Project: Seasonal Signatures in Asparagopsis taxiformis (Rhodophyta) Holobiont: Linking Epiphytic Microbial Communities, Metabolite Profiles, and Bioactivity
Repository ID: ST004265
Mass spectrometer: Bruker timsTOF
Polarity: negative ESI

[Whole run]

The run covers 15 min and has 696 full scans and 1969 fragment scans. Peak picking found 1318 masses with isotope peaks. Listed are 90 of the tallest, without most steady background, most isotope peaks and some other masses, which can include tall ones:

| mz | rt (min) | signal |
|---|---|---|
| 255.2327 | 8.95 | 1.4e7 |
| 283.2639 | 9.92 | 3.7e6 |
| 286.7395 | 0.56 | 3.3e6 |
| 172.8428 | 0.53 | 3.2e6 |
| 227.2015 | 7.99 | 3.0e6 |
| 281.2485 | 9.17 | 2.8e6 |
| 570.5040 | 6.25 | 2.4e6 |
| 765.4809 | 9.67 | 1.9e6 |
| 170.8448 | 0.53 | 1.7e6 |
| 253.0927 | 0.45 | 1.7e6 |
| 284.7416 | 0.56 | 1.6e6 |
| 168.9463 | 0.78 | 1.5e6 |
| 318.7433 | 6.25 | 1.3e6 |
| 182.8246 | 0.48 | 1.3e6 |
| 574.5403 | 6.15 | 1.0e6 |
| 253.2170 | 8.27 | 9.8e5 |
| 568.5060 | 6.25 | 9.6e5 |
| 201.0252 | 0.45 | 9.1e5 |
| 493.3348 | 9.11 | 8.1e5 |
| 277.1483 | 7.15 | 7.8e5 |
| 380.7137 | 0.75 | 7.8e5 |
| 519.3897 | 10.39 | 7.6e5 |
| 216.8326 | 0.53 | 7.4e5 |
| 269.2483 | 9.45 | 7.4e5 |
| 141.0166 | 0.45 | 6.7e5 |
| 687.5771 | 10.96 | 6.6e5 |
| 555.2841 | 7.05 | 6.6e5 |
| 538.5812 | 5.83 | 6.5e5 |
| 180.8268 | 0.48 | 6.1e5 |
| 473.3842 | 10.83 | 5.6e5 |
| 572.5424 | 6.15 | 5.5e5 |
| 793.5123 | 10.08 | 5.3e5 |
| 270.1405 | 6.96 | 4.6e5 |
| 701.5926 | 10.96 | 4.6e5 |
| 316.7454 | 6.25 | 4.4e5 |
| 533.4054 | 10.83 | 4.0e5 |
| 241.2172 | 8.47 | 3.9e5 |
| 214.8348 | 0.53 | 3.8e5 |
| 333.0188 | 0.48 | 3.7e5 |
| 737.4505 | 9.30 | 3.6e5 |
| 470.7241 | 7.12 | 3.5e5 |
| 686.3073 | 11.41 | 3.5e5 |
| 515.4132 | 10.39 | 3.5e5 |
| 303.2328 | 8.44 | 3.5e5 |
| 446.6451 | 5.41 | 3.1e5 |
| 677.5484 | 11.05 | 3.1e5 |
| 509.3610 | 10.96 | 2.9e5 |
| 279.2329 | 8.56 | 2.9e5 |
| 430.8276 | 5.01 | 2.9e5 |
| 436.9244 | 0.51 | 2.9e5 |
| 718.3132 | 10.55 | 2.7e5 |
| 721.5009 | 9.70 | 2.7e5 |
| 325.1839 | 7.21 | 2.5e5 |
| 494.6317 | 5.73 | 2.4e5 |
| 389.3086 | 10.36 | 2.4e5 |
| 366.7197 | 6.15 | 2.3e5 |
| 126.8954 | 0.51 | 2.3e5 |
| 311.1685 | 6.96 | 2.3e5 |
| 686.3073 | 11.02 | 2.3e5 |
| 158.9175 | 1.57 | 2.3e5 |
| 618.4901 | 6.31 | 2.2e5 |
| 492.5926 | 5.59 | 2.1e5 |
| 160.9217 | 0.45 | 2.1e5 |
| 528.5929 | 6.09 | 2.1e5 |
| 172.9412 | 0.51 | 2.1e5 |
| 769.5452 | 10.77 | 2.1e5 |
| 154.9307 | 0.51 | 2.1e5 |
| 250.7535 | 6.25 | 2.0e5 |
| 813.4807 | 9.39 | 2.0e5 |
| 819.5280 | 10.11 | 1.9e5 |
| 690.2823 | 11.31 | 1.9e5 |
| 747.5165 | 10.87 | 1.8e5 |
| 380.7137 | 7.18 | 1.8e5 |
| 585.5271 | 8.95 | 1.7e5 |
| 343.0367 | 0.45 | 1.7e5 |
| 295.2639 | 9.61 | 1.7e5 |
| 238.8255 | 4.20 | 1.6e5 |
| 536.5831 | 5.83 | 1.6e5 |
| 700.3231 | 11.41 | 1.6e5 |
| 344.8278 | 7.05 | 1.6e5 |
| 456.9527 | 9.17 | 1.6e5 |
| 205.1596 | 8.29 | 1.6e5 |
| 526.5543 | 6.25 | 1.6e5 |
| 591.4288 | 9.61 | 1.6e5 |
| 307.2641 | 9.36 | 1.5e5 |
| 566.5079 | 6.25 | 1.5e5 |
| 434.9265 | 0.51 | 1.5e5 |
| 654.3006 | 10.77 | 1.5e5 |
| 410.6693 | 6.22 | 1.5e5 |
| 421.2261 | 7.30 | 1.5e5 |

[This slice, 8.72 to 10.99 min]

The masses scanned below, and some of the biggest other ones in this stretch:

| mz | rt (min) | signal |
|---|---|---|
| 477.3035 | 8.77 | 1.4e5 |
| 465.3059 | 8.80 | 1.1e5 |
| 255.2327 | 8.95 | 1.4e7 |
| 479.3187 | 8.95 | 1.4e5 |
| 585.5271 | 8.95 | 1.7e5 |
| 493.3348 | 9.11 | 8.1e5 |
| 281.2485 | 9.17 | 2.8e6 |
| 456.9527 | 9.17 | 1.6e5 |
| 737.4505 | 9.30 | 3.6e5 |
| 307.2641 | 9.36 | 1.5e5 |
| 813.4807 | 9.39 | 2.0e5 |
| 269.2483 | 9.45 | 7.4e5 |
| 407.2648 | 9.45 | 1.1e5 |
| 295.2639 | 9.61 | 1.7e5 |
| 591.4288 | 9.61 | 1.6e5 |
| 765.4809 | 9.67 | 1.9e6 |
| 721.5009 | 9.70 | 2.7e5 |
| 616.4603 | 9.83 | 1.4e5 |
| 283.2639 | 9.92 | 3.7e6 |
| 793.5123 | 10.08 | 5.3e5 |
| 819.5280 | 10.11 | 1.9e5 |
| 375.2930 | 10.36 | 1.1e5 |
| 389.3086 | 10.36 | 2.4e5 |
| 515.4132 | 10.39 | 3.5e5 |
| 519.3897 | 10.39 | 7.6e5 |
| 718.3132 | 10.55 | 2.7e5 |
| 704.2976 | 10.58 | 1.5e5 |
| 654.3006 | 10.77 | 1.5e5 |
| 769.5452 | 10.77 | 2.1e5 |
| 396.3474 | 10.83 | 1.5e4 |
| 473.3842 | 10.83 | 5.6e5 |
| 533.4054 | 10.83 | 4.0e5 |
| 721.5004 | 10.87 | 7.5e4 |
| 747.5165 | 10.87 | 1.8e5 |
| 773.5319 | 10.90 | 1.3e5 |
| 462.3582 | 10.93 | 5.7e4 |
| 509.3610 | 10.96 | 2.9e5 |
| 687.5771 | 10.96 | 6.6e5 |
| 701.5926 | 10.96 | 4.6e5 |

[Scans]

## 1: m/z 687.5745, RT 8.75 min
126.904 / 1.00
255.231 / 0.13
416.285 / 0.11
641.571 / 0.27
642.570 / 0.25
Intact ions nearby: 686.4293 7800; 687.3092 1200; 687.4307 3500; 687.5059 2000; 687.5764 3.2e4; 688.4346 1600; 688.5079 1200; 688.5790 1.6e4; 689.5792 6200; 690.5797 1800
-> Likely inorganic or metal-containing ion. A better scan would help confirm this. (p = 0.78)

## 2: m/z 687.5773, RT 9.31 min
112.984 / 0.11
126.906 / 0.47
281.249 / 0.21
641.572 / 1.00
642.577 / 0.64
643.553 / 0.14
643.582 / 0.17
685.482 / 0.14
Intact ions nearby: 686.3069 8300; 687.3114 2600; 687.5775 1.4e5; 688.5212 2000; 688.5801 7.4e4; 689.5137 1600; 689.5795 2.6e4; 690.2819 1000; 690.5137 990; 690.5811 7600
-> Tentative composition C40H79O8-. A better scan would help confirm this.

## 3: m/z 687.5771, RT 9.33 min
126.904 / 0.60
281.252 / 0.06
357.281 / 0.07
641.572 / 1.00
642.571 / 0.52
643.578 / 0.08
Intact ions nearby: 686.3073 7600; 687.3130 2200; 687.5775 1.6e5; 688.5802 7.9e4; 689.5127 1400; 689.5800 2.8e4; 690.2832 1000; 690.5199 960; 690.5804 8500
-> Tentative composition C40H79O8-. A better scan would help confirm this. Much of the strong signal is not assigned to this ion.

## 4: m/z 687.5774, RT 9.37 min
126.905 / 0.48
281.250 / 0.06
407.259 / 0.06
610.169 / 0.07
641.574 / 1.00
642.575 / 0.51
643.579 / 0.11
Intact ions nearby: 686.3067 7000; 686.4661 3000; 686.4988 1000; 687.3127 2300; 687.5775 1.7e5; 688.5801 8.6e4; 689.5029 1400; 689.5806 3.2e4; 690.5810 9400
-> Tentative composition C40H79O8-. A better scan would help confirm this.

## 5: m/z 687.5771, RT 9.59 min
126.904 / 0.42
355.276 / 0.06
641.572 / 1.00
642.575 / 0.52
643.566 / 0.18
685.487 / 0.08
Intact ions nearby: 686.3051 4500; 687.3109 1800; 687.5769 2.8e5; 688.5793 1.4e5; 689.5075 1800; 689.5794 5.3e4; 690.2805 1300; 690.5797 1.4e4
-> Likely inorganic or metal-containing ion. (p = 0.80)

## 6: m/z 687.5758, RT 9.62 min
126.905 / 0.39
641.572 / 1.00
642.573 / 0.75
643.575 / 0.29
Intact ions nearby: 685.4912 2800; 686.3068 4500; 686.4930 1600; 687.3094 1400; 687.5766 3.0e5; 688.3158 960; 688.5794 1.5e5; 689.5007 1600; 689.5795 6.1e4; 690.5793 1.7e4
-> Tentative composition C40H79O8-. A better scan would help confirm this. Much of the strong signal is not assigned to this ion.

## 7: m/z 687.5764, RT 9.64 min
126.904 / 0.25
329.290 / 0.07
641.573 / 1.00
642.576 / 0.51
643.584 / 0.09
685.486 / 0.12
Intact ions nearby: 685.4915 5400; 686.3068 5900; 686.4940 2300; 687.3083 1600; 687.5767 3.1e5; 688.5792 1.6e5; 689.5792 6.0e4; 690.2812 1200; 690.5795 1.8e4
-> Likely inorganic or metal-containing ion. (p = 0.80)

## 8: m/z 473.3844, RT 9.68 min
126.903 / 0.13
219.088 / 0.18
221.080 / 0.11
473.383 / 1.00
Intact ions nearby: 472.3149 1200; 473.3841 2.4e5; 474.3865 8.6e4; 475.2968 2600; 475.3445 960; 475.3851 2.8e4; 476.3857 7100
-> Tentative composition C27H53O6-. Another ion of the same compound would help confirm this.

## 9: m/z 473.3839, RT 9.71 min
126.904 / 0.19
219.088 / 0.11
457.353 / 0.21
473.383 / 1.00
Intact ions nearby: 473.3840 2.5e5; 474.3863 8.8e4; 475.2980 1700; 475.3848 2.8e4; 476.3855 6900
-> Tentative composition C27H53O6-. Another ion of the same compound would help confirm this. (p = 0.56).
Assigned peaks: m/z 219.088 C9H15O6- | m/z 457.353 C26H49O6- | m/z 473.383 C27H53O6- (precursor)

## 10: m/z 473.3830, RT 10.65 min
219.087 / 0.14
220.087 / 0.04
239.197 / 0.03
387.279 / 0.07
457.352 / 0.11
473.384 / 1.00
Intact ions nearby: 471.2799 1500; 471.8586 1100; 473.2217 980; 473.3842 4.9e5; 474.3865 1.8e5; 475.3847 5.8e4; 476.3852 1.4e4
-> Ion formula C27H53O6-; adduct and structure open. A better scan would help confirm this.

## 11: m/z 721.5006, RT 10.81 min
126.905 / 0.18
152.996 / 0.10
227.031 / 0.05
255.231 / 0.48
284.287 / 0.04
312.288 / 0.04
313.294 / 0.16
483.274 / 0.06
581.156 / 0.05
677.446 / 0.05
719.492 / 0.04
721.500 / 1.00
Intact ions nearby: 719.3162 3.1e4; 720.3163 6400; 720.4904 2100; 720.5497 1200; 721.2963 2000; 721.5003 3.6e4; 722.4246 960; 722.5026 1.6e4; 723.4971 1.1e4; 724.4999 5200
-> phosphatidylglycerol (or its isomer BMP); PG 16:0_16:0; C38H75O10P; [M-H]-.
Assigned peaks: m/z 152.996 C3H6O5P- | m/z 483.274 C22H44O9P- | m/z 721.500 C38H74O10P- (precursor)

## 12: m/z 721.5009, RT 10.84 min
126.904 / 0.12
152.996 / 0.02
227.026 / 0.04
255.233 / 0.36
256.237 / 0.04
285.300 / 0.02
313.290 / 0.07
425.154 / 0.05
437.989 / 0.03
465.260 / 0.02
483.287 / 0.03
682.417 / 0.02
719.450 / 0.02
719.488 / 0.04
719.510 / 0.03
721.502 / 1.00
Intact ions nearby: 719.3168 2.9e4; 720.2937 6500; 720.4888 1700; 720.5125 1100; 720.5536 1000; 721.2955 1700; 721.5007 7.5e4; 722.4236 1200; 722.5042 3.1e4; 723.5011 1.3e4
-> [M-H]- of PG 16:0_16:0, C38H75O10P (rule-based lipid annotation).
Assigned peaks: m/z 152.996 C3H6O5P- | m/z 255.233 C16H31O2- | m/z 313.290 C23H37- | m/z 721.502 C38H74O10P- (precursor)

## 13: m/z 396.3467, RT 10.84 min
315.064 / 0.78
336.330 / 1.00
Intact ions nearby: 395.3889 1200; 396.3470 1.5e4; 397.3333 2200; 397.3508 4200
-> Tentative composition C24H46NO3-. A better scan would help confirm this.

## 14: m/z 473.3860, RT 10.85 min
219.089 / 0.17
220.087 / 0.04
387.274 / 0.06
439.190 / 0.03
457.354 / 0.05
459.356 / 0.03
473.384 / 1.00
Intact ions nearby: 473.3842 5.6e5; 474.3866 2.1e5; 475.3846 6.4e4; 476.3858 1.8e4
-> Tentative composition C27H53O6-. Another ion of the same compound would help confirm this.

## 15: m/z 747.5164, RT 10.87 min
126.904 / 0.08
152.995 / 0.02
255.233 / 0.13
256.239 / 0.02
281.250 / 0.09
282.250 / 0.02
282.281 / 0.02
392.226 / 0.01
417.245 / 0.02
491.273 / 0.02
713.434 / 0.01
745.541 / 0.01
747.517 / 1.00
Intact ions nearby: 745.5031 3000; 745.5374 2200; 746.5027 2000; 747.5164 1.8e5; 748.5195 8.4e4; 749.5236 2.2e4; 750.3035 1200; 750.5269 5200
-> The fragments point to phosphatidylglycerol (or its isomer BMP): PG 16:0_18:1, C40H77O10P, [M-H]-.
Assigned peaks: m/z 152.995 C3H6O5P- | m/z 255.233 C16H31O2- | m/z 281.250 C18H33O2- | m/z 747.517 C40H76O10P- (precursor)

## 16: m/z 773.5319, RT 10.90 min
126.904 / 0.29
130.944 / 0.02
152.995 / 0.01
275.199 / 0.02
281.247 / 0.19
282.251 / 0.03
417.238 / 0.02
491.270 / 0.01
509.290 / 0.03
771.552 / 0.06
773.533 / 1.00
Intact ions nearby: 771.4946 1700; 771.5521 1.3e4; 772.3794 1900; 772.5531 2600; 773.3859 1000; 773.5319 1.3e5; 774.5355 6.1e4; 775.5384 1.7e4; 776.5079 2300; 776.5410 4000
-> [M-H]- of PG 18:1_18:1, C42H79O10P (rule-based lipid annotation). Chain lengths come from the fragments; sn-positions and double-bond positions are open.
Assigned peaks: m/z 152.995 C3H6O5P- | m/z 509.290 C24H46O9P- | m/z 773.533 C42H78O10P- (precursor)

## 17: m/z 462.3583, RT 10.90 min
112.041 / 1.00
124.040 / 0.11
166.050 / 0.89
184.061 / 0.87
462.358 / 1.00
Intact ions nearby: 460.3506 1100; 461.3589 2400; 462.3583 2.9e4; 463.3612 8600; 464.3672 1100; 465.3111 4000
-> Tentative composition C28H48NO4-. (p = 0.57).
Assigned peaks: m/z 112.041 C5H6NO2- | m/z 124.040 C6H6NO2- | m/z 166.050 C8H8NO3- | m/z 184.061 C8H10NO4- | m/z 462.358 C28H48NO4- (precursor)

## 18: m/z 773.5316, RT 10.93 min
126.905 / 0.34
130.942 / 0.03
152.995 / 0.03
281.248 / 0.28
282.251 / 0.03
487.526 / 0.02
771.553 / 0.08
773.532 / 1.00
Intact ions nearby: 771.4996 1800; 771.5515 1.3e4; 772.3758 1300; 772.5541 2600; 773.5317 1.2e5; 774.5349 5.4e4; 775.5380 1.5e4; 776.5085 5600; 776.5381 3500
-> [M-H]- of PG 18:1_18:1, C42H79O10P (rule-based lipid annotation).
Assigned peaks: m/z 281.248 C18H33O2- | m/z 487.526 C35H67- | m/z 773.532 C42H78O10P- (precursor)

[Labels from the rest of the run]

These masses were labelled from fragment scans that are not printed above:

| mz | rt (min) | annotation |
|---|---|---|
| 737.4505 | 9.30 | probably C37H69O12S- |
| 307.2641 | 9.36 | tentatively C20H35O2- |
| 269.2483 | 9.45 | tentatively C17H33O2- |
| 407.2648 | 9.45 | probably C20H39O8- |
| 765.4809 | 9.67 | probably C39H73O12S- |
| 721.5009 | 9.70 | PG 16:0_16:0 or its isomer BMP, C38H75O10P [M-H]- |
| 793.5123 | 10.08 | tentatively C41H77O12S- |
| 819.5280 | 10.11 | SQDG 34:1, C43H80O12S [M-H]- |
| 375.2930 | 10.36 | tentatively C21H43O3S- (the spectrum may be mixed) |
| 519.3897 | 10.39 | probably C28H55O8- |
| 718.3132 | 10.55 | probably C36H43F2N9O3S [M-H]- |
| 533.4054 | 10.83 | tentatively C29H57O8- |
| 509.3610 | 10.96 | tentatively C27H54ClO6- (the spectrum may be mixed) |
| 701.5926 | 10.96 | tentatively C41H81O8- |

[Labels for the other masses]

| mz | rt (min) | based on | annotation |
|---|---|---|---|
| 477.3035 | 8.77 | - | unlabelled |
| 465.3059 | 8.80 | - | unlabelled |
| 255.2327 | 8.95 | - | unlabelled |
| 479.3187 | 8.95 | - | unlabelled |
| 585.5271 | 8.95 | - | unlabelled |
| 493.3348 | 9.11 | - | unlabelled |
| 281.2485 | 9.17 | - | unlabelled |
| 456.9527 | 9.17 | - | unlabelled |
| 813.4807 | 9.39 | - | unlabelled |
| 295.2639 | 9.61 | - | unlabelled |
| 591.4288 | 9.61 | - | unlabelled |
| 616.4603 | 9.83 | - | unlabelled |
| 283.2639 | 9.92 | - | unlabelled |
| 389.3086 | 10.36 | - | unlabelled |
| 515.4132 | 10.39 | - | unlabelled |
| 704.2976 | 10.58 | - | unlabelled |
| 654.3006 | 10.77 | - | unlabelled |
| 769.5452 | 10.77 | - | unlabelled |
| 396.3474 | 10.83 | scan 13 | tentatively C24H46NO3- |
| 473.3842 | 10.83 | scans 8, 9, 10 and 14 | tentatively C27H53O6- |
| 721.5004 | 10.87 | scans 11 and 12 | PG 16:0_16:0 or its isomer BMP, C38H75O10P [M-H]- |
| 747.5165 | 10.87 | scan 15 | PG 16:0_18:1 or its isomer BMP, C40H77O10P [M-H]- |
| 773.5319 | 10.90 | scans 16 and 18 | PG 18:1_18:1 or its isomer BMP, C42H79O10P [M-H]- |
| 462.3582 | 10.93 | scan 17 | tentatively C28H48NO4- |
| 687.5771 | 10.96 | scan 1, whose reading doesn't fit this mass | unlabelled |